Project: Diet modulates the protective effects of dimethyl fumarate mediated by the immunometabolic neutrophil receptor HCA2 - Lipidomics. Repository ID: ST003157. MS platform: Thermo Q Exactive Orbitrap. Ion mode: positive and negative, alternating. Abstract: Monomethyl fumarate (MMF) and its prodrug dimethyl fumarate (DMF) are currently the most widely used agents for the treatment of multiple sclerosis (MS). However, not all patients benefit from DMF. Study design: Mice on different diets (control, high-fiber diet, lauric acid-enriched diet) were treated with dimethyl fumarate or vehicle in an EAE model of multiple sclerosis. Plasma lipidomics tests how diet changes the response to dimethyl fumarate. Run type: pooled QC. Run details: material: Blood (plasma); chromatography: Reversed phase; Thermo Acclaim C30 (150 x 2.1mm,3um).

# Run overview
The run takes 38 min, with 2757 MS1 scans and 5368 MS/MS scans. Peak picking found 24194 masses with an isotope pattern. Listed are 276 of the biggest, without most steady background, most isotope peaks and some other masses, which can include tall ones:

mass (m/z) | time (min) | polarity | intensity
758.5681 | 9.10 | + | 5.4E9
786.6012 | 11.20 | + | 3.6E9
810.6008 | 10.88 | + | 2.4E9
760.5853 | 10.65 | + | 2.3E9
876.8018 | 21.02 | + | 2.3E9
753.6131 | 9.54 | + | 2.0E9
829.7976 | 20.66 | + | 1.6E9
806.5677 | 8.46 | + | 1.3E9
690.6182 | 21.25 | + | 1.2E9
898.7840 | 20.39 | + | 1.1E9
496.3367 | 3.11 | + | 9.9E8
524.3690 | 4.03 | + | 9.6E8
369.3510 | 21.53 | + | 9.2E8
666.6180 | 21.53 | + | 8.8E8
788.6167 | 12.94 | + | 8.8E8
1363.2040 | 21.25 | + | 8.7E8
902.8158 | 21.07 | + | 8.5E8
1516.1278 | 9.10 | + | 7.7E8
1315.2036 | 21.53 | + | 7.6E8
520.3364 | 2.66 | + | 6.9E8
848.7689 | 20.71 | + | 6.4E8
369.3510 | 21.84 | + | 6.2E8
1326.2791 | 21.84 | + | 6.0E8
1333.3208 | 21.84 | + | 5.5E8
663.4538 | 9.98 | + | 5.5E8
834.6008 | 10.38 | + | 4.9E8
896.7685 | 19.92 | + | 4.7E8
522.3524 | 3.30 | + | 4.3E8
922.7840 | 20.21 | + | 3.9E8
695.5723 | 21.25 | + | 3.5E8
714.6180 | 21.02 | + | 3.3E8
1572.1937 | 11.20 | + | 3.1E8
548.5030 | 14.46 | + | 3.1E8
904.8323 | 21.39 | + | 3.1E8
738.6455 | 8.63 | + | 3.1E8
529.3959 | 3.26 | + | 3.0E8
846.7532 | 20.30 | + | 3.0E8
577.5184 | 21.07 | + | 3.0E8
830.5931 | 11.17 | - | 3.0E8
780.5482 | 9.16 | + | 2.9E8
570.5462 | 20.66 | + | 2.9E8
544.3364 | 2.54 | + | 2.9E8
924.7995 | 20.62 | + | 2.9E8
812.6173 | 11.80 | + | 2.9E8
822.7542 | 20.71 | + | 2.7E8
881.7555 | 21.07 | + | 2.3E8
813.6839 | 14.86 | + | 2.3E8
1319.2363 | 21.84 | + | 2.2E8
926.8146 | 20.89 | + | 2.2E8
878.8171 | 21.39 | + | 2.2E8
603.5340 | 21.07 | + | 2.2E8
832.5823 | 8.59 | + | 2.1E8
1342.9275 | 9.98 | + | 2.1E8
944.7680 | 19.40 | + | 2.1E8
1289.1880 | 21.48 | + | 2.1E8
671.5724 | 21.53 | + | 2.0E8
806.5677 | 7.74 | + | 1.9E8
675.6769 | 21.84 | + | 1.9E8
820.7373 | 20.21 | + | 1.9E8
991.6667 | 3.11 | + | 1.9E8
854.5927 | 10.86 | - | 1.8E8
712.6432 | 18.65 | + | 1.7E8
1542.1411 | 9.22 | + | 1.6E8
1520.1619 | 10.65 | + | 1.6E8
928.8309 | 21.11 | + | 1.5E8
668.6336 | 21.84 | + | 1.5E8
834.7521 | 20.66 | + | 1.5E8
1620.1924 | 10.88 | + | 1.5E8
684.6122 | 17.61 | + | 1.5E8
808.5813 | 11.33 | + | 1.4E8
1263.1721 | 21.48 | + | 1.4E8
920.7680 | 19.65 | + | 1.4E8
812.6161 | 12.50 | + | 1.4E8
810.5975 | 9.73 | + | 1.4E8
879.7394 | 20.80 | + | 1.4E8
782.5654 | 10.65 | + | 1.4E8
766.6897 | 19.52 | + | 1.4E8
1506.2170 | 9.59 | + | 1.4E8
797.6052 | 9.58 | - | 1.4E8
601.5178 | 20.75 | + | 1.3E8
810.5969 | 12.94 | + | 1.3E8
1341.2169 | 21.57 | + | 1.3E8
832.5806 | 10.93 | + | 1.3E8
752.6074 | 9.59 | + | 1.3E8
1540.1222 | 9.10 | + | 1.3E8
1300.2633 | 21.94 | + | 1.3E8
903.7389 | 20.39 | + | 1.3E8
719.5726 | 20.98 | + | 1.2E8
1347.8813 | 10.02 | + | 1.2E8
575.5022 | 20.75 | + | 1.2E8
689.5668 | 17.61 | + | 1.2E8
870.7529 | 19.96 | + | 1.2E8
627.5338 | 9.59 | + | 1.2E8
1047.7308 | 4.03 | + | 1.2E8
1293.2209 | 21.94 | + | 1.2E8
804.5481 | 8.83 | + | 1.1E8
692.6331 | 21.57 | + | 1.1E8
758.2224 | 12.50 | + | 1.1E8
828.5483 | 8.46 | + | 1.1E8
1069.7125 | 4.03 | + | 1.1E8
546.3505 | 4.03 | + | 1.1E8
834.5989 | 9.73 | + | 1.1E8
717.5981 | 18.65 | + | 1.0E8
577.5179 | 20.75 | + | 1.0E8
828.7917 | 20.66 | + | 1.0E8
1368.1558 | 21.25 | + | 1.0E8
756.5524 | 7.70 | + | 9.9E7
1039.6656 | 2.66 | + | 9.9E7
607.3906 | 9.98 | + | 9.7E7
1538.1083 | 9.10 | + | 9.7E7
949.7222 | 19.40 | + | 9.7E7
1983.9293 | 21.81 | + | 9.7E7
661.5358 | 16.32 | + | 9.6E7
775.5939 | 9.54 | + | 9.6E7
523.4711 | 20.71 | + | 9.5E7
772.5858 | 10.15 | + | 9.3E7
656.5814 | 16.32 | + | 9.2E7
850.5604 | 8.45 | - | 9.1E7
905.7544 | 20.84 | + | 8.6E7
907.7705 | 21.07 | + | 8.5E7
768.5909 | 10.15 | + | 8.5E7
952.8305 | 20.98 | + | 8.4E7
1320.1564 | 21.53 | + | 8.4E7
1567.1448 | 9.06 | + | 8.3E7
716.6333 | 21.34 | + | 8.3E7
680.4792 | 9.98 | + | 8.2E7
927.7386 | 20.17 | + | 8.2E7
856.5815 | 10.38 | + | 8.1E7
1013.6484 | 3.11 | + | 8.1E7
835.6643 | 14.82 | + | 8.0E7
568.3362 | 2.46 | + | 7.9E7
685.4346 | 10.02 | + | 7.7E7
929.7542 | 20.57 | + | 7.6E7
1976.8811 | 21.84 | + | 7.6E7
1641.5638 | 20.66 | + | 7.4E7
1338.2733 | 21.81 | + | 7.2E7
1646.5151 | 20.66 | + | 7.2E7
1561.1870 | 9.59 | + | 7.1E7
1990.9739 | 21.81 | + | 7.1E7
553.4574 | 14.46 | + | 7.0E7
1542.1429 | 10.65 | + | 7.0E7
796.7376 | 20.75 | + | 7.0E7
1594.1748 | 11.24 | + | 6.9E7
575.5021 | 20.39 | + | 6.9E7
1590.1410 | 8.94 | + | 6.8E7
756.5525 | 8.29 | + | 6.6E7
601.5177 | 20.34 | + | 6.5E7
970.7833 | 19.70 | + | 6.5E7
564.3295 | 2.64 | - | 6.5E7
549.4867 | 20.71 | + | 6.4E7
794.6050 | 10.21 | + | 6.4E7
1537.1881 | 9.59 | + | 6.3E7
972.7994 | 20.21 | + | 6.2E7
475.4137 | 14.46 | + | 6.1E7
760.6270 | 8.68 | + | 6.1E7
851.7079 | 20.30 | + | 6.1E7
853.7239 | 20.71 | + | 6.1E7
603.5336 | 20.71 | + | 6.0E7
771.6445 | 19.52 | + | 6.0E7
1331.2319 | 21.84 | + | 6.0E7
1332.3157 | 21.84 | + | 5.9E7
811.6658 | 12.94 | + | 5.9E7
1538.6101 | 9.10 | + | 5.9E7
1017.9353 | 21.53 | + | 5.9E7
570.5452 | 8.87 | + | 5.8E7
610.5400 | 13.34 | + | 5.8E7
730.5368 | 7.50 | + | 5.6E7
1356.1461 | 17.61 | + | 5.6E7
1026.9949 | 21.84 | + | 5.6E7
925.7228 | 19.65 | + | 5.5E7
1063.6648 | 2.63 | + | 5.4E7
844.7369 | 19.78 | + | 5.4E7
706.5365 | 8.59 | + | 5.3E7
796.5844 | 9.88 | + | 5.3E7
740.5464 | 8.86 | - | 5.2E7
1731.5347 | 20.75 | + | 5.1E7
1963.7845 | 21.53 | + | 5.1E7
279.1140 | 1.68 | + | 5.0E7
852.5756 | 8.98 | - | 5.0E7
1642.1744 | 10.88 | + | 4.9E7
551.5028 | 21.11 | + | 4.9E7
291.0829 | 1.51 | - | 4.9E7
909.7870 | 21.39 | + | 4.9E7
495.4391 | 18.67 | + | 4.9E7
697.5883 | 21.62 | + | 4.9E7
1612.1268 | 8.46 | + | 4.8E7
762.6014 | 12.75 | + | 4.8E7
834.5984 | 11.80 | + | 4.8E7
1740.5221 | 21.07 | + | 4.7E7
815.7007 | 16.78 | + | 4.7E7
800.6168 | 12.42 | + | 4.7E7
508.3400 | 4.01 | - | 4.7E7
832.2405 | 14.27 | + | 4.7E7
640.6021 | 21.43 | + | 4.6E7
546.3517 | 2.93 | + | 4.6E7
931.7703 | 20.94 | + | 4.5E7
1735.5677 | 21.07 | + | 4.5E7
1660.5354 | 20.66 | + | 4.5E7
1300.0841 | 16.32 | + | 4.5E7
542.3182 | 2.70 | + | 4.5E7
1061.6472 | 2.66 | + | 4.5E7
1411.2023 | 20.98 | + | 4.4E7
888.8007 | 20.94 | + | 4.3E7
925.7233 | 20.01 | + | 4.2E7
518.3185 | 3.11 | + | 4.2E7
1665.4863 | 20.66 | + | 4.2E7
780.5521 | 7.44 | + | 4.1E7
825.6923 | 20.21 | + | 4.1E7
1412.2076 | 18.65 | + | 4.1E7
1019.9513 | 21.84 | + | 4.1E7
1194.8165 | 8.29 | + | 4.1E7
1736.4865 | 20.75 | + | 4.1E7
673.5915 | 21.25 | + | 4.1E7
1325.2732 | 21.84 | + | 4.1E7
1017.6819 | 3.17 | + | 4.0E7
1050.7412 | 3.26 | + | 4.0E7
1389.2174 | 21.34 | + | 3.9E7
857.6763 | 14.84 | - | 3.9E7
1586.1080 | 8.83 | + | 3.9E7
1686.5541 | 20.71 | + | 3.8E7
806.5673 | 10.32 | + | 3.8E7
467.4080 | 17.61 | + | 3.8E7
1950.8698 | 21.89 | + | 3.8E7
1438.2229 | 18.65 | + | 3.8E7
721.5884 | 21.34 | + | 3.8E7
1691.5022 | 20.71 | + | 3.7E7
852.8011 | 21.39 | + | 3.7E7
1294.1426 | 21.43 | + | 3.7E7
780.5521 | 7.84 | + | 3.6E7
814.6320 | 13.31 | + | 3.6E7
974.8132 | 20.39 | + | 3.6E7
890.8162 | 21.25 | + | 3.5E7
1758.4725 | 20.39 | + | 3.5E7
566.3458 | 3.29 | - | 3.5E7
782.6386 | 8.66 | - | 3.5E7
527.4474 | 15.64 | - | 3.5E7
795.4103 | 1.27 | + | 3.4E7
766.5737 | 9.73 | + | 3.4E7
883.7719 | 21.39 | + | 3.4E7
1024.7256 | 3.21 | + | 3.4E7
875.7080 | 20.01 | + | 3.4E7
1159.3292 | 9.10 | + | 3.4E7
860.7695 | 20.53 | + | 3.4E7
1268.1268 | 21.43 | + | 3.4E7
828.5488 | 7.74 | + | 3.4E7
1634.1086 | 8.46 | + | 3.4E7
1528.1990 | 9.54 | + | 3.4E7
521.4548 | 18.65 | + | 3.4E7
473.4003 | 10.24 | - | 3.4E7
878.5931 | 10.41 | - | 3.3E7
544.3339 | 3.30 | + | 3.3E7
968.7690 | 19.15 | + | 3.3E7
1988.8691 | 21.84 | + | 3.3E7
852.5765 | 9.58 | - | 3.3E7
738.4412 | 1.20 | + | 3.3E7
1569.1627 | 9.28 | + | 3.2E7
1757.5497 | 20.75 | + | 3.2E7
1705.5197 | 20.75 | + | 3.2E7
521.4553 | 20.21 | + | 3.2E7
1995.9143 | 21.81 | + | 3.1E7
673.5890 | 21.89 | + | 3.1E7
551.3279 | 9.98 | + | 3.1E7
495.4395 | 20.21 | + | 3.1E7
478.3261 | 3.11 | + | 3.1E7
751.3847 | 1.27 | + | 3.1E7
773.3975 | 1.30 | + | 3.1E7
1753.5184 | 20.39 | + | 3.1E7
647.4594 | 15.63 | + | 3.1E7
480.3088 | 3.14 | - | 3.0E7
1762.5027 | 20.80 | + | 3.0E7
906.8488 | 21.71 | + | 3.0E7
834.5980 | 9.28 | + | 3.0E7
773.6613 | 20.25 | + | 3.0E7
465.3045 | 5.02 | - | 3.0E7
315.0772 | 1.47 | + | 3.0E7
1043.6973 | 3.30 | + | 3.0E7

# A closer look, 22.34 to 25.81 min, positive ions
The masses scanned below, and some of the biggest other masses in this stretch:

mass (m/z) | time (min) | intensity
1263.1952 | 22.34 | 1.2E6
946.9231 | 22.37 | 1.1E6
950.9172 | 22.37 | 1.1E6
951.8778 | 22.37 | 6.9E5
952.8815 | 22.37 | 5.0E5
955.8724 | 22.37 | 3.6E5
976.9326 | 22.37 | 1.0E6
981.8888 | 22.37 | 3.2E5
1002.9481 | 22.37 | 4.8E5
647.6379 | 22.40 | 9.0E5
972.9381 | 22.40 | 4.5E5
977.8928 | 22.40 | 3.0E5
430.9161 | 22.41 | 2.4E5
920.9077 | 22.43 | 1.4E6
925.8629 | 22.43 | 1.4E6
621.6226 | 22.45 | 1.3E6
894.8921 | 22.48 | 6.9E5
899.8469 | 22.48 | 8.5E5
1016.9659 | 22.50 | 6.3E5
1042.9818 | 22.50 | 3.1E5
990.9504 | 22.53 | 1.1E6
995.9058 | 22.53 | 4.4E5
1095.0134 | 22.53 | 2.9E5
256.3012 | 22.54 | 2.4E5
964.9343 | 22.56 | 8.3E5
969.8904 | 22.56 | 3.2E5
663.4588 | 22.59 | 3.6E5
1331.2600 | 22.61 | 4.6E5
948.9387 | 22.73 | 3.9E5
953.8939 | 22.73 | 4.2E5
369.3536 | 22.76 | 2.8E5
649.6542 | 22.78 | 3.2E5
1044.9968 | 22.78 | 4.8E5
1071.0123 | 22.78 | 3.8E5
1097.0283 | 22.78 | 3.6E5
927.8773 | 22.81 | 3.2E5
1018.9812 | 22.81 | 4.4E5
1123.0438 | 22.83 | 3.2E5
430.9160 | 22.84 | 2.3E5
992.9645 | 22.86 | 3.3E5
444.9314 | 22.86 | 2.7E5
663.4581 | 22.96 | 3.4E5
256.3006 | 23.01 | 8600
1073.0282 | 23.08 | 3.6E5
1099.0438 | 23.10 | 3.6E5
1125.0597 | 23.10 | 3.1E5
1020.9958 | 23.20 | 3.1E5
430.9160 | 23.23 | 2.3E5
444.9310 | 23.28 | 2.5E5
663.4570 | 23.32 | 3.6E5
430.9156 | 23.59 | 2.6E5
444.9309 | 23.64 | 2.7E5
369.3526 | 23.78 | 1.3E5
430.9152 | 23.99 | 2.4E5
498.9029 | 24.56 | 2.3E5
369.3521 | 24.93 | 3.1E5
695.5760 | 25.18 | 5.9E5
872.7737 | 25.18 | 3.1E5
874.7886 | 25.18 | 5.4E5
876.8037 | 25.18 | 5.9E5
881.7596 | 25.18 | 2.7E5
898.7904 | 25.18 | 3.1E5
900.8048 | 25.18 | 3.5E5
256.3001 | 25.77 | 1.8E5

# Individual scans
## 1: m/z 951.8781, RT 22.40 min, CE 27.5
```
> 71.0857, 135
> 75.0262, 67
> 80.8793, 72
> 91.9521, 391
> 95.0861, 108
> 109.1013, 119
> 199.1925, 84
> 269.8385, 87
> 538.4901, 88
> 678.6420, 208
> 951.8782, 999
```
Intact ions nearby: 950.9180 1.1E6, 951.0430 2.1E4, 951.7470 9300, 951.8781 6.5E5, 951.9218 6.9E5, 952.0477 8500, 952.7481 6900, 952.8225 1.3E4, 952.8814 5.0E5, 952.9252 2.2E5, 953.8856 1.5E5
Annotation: Formula: undetermined. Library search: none. The spectrum may be mixed.

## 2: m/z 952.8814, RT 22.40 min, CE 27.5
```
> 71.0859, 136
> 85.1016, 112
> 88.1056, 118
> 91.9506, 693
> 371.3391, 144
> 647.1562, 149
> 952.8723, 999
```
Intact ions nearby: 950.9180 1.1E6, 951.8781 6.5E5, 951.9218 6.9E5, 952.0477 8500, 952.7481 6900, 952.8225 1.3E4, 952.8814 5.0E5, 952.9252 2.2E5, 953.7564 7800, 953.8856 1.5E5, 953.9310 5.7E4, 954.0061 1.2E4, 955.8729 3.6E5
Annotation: Formula: undetermined. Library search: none.

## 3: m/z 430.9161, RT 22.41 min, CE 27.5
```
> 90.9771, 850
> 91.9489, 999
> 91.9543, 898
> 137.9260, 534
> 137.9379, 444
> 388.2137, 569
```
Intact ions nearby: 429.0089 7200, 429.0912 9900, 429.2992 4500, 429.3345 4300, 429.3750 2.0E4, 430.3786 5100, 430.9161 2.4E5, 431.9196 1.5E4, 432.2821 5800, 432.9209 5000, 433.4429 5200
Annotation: Likely salt cluster ion.

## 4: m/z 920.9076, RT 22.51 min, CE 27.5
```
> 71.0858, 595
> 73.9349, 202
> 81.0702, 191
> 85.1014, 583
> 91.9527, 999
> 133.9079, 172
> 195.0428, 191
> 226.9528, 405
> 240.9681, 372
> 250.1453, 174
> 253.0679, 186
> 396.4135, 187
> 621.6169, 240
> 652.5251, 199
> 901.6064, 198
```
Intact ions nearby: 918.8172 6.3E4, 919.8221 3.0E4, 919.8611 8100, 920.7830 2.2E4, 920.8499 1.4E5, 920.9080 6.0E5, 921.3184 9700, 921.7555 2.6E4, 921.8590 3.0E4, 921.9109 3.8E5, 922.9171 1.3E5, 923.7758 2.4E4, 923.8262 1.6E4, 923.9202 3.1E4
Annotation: Formula: undetermined. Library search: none.

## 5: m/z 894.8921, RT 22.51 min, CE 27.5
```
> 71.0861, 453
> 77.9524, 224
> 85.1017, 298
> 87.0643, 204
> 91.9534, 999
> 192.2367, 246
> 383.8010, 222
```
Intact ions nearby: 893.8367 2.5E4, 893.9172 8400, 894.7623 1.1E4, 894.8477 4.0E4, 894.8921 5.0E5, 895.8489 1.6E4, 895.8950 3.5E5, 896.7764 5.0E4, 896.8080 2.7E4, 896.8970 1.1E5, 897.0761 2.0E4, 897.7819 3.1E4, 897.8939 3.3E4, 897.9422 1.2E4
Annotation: Formula: undetermined. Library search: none.

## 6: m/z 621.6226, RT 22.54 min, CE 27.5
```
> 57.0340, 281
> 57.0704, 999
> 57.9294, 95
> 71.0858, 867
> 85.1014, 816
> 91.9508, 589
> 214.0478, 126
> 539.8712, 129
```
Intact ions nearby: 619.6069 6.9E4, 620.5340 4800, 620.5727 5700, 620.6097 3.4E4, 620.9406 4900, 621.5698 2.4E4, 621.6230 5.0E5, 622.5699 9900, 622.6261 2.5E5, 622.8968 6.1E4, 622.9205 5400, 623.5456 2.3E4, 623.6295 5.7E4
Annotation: Formula: undetermined. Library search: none.

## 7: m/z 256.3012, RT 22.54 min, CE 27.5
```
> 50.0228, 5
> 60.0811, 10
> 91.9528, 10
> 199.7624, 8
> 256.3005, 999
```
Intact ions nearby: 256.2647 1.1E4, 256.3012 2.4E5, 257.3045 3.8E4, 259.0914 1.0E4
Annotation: The ion is C17H38N+. This scan alone may not settle the call.

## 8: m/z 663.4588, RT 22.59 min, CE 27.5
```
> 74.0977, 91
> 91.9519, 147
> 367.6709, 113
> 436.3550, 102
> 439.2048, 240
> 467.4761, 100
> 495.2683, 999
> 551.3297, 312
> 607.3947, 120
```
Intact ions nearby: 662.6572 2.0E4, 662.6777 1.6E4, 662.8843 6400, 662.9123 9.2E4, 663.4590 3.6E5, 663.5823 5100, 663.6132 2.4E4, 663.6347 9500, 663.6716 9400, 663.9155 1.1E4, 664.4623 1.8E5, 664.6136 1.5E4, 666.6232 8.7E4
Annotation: [M+H]+ of C42H63O4P; probably Tris(2,4-di-tert-butylphenyl)phosphate, CC(C)(C)c1ccc(OP(=O)(Oc2ccc(C(C)(C)C)cc2C(C)(C)C)Oc2ccc(C(C)(C)C)cc2C(C)(C)C)c(C(C)(C)C)c1 or a near isomer.
Candidates for C42H63O4P [M+H]+, with the chance of each:
- Tris(2,4-di-tert-butylphenyl)phosphate, CC(C)(C)c1ccc(OP(=O)(Oc2ccc(C(C)(C)C)cc2C(C)(C)C)Oc2ccc(C(C)(C)C)cc2C(C)(C)C)c(C(C)(C)C)c1, p=0.37
- tris(3,5-ditert-butylphenyl) phosphate, CC(C)(C)c1cc(OP(=O)(Oc2cc(C(C)(C)C)cc(C(C)(C)C)c2)Oc2cc(C(C)(C)C)cc(C(C)(C)C)c2)cc(C(C)(C)C)c1, p=0.04
- not listed, p=0.59
Assigned peaks:
- 439.2048: C26H32O4P+
- 495.2683: C30H40O4P+
- 551.3297: C34H48O4P+
- 607.3947: C38H56O4P+ (loss of C4H8)

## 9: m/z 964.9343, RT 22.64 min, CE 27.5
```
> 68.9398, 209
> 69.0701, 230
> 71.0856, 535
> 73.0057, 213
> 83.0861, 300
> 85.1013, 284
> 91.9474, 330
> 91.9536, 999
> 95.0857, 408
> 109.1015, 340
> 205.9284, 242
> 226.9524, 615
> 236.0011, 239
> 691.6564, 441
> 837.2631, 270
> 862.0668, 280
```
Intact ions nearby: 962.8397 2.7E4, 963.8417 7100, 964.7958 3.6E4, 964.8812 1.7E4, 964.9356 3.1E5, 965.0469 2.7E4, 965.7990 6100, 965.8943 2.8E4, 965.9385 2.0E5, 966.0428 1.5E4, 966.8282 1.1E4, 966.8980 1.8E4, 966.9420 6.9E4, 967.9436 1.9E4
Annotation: Formula: undetermined. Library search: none.

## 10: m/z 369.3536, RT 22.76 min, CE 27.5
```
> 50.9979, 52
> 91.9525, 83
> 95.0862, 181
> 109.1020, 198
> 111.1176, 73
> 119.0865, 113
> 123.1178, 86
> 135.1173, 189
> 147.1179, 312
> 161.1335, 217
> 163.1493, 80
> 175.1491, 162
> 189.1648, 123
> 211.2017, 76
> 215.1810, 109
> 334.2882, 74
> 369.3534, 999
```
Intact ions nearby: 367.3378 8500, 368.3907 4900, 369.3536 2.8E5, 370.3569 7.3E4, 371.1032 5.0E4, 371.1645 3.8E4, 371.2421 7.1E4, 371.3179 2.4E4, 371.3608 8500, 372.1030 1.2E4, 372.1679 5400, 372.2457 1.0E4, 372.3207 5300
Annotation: The ion is C27H45+. Likely class: Steroids and steroid derivatives.
Candidates, with the chance of each:
- Cholestan-3-One, CC(C)CCCC(C)C1CCC2C3CCC4CC(=O)CCC4(C)C3CCC12C as [M+H-H2O]+, p=0.14
- 5-beta-cholestan-3-beta,6-beta-diol, CC(C)CCCC(C)C1CCC2C3CC(O)C4CC(O)CCC4(C)C3CCC12C as [M+H-2H2O]+, p=0.05
- CC(C)CCCC(C)C1CCC2C3CCC4CC(O)CC(O)C4(C)C3CCC12C as [M+H-2H2O]+, p=0.05
- 5alpha-Hydroxycholesterol, CC(C)CCCC(C)C1CCC2C3CCC4(O)CC(O)CCC4(C)C3CCC12C as [M+H-2H2O]+, p=0.03
- 5beta-cholestane-3alpha,7alpha-diol, CC(C)CCCC(C)C1CCC2C3C(O)CC4CC(O)CCC4(C)C3CCC12C as [M+H-2H2O]+, p=0.03
- not listed, p=0.70
Assigned peaks:
- 95.0862: C7H11+
- 109.1020: C8H13+
- 111.1176: C8H15+
- 119.0865: C9H11+
- 123.1178: C9H15+
- 135.1173: C10H15+
- 147.1179: C11H15+
- 161.1335: C12H17+
- 163.1493: C12H19+
- 175.1491: C13H19+
- 189.1648: C14H21+
- 215.1810: C16H23+
- 369.3534: precursor

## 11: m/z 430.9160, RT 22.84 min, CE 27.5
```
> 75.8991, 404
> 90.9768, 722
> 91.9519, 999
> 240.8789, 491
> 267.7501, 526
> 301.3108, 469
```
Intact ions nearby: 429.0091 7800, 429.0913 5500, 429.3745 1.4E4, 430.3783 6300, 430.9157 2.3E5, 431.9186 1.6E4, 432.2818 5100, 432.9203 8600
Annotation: Likely salt cluster ion.

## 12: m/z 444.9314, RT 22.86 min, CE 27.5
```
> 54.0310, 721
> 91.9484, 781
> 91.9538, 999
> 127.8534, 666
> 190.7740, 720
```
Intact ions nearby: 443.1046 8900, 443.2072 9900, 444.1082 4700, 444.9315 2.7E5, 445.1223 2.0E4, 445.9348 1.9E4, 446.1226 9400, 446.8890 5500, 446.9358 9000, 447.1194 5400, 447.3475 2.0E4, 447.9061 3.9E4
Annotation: Likely inorganic or metal-containing ion.

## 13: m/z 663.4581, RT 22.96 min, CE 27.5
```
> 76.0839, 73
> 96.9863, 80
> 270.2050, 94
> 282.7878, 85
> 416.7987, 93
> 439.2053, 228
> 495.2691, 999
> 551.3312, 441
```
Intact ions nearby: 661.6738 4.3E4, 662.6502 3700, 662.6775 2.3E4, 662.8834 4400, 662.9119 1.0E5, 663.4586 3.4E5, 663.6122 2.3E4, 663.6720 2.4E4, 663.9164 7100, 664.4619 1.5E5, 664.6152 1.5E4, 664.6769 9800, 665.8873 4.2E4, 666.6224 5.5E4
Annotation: [M+H]+ of C42H63O4P; probably Tris(2,4-di-tert-butylphenyl)phosphate, CC(C)(C)c1ccc(OP(=O)(Oc2ccc(C(C)(C)C)cc2C(C)(C)C)Oc2ccc(C(C)(C)C)cc2C(C)(C)C)c(C(C)(C)C)c1 or a near isomer.
Candidates for C42H63O4P [M+H]+, with the chance of each:
- Tris(2,4-di-tert-butylphenyl)phosphate, CC(C)(C)c1ccc(OP(=O)(Oc2ccc(C(C)(C)C)cc2C(C)(C)C)Oc2ccc(C(C)(C)C)cc2C(C)(C)C)c(C(C)(C)C)c1, p=0.37
- tris(3,5-ditert-butylphenyl) phosphate, CC(C)(C)c1cc(OP(=O)(Oc2cc(C(C)(C)C)cc(C(C)(C)C)c2)Oc2cc(C(C)(C)C)cc(C(C)(C)C)c2)cc(C(C)(C)C)c1, p=0.04
- not listed, p=0.59
Assigned peaks:
- 439.2053: C26H32O4P+
- 495.2691: C30H40O4P+
- 551.3312: C34H48O4P+

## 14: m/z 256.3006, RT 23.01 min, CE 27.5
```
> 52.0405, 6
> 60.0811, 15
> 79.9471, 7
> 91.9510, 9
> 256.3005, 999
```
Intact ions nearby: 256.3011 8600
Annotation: [M]+ of C17H38N; probably Trimethyltetradecylammonium, CCCCCCCCCCCCCC[N+](C)(C)C or a near isomer.

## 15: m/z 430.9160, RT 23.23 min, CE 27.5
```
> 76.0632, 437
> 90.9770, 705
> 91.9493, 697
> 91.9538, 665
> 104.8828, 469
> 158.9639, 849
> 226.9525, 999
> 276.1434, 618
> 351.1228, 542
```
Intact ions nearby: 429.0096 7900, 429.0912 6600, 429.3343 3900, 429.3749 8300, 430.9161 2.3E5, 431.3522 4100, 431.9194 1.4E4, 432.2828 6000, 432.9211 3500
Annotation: Likely salt cluster ion.

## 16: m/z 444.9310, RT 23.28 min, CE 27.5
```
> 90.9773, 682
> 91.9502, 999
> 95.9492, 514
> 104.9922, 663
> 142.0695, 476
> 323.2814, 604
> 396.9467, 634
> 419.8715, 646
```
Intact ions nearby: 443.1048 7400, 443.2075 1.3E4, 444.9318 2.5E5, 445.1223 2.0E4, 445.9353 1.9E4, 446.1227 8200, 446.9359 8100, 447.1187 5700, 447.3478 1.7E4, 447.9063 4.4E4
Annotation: Likely inorganic or metal-containing ion.

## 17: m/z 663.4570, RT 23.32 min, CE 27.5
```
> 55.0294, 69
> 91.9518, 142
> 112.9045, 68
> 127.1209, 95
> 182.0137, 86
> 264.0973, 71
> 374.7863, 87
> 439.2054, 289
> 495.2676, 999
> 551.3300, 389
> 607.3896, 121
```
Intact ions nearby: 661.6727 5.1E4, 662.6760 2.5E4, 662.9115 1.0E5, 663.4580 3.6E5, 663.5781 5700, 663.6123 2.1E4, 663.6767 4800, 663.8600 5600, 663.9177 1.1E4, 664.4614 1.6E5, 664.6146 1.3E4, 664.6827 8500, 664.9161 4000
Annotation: [M+H]+ of C42H63O4P; probably Tris(2,4-di-tert-butylphenyl)phosphate, CC(C)(C)c1ccc(OP(=O)(Oc2ccc(C(C)(C)C)cc2C(C)(C)C)Oc2ccc(C(C)(C)C)cc2C(C)(C)C)c(C(C)(C)C)c1 or a near isomer.
Candidates for C42H63O4P [M+H]+, with the chance of each:
- Tris(2,4-di-tert-butylphenyl)phosphate, CC(C)(C)c1ccc(OP(=O)(Oc2ccc(C(C)(C)C)cc2C(C)(C)C)Oc2ccc(C(C)(C)C)cc2C(C)(C)C)c(C(C)(C)C)c1, p=0.37
- tris(3,5-ditert-butylphenyl) phosphate, CC(C)(C)c1cc(OP(=O)(Oc2cc(C(C)(C)C)cc(C(C)(C)C)c2)Oc2cc(C(C)(C)C)cc(C(C)(C)C)c2)cc(C(C)(C)C)c1, p=0.04
- not listed, p=0.59
Assigned peaks:
- 439.2054: C26H32O4P+
- 495.2676: C30H40O4P+
- 551.3300: C34H48O4P+
- 607.3896: C38H56O4P+ (loss of C4H8)

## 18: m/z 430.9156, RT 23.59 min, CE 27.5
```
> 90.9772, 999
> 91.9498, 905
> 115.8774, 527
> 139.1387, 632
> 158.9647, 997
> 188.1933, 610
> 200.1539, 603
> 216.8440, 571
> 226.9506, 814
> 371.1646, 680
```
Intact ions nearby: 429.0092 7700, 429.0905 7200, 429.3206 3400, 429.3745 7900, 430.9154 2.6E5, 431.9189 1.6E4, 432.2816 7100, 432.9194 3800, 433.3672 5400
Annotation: Likely salt cluster ion.

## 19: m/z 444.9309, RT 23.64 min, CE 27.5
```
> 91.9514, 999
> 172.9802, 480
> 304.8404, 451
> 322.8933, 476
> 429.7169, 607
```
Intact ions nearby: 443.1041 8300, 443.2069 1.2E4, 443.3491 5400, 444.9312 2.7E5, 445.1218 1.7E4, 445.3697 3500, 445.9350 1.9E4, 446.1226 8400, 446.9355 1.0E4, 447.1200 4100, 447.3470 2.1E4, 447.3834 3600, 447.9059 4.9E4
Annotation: Likely inorganic or metal-containing ion.

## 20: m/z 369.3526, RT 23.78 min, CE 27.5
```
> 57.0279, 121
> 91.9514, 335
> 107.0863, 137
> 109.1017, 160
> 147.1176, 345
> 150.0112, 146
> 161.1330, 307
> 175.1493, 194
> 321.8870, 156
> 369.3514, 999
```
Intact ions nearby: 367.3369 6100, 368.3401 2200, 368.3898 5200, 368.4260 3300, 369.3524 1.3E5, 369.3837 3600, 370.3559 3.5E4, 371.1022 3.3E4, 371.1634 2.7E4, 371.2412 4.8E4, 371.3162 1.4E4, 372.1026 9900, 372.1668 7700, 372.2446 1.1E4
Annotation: Tentatively Cholesterol, CC(C)CCCC(C)C1CCC2C3CC=C4CC(O)CCC4(C)C3CCC12C (C27H46O, [M+H-H2O]+). Likely class: Steroids and steroid derivatives. This scan alone may not settle the call.
Candidates for C27H46O [M+H-H2O]+, with the chance of each:
- Cholesterol, CC(C)CCCC(C)C1CCC2C3CC=C4CC(O)CCC4(C)C3CCC12C, p=0.53
- not listed, p=0.47
Assigned peaks:
- 107.0863: C8H11+
- 109.1017: C8H13+
- 147.1176: C11H15+
- 161.1330: C12H17+
- 175.1493: C13H19+
- 369.3514: precursor

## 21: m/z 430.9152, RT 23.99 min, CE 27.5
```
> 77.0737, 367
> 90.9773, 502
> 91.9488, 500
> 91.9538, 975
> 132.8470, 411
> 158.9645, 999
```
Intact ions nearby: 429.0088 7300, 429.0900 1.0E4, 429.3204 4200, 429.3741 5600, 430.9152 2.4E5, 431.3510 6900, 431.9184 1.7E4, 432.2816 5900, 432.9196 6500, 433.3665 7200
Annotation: Likely salt cluster ion.

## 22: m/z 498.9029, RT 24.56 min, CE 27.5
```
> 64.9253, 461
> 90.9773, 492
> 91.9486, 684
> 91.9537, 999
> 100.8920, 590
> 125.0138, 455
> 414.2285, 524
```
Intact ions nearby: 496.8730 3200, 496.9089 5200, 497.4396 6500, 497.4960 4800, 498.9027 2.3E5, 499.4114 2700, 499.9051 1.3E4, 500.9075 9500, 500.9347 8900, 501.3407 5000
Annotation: Likely salt cluster ion.

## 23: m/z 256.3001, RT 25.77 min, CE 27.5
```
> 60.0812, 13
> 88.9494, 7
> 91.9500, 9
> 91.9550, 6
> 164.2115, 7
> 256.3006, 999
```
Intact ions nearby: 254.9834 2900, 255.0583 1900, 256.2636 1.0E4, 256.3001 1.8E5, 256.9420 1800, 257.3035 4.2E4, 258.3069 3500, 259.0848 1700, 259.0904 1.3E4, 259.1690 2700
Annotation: The ion is C17H38N+.

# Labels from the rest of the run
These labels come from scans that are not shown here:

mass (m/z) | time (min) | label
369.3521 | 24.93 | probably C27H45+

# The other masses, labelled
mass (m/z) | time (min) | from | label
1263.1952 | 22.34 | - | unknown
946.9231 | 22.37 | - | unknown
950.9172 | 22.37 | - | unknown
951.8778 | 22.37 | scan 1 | unknown
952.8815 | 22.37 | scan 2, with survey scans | probably an isotope peak of 951.8778
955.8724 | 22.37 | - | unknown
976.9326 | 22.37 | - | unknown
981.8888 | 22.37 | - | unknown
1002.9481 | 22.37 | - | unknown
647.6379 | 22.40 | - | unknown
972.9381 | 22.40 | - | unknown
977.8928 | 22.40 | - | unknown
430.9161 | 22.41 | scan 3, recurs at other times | probably a salt cluster ion (perhaps background, or a peak's tail)
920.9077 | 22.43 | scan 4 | unknown
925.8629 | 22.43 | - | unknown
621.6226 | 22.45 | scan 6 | unknown
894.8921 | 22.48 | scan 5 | unknown
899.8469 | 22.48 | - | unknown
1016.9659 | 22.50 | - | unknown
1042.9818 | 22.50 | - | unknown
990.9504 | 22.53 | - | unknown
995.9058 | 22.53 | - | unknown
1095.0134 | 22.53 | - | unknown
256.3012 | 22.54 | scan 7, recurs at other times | probably C17H38N+ (perhaps background, or a peak's tail)
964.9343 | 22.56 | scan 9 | unknown
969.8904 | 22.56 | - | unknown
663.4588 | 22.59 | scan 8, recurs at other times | likely Tris(2,4-di-tert-butylphenyl)phosphate or an isomer, C42H63O4P [M+H]+, usually a lab contaminant (perhaps background, or a peak's tail)
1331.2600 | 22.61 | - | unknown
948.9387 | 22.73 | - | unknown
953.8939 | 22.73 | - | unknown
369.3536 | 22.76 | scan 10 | C27H45+
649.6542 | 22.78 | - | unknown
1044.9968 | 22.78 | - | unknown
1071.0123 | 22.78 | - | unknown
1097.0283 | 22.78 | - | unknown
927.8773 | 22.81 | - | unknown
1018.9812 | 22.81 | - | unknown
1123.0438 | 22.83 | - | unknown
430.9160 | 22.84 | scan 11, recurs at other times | probably a salt cluster ion (perhaps background, or a peak's tail)
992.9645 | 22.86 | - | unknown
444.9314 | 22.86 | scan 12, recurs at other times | probably an inorganic or metal-containing ion (perhaps background, or a peak's tail)
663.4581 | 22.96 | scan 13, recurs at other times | likely Tris(2,4-di-tert-butylphenyl)phosphate or an isomer, C42H63O4P [M+H]+, usually a lab contaminant (perhaps background, or a peak's tail)
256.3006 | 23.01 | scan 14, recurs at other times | likely Trimethyltetradecylammonium or an isomer, C17H38N [M]+, usually a lab contaminant (perhaps background, or a peak's tail)
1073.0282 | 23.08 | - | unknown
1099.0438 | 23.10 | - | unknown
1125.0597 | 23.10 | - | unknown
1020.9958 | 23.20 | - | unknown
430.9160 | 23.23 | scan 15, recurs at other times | probably a salt cluster ion (perhaps background, or a peak's tail)
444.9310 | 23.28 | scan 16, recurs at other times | probably an inorganic or metal-containing ion (perhaps background, or a peak's tail)
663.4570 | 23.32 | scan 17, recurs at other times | likely Tris(2,4-di-tert-butylphenyl)phosphate or an isomer, C42H63O4P [M+H]+, usually a lab contaminant (perhaps background, or a peak's tail)
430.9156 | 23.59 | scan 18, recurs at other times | probably a salt cluster ion (perhaps background, or a peak's tail)
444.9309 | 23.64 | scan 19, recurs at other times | probably an inorganic or metal-containing ion (perhaps background, or a peak's tail)
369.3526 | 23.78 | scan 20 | tentatively Cholesterol, C27H46O [M+H-H2O]+
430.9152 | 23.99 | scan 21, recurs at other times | probably a salt cluster ion (perhaps background, or a peak's tail)
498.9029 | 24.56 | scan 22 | probably a salt cluster ion
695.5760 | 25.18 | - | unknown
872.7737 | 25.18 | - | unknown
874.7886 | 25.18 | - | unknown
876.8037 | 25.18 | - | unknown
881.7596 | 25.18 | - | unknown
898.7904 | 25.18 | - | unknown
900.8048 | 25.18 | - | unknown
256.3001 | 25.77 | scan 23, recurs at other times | probably C17H38N+ (perhaps background, or a peak's tail)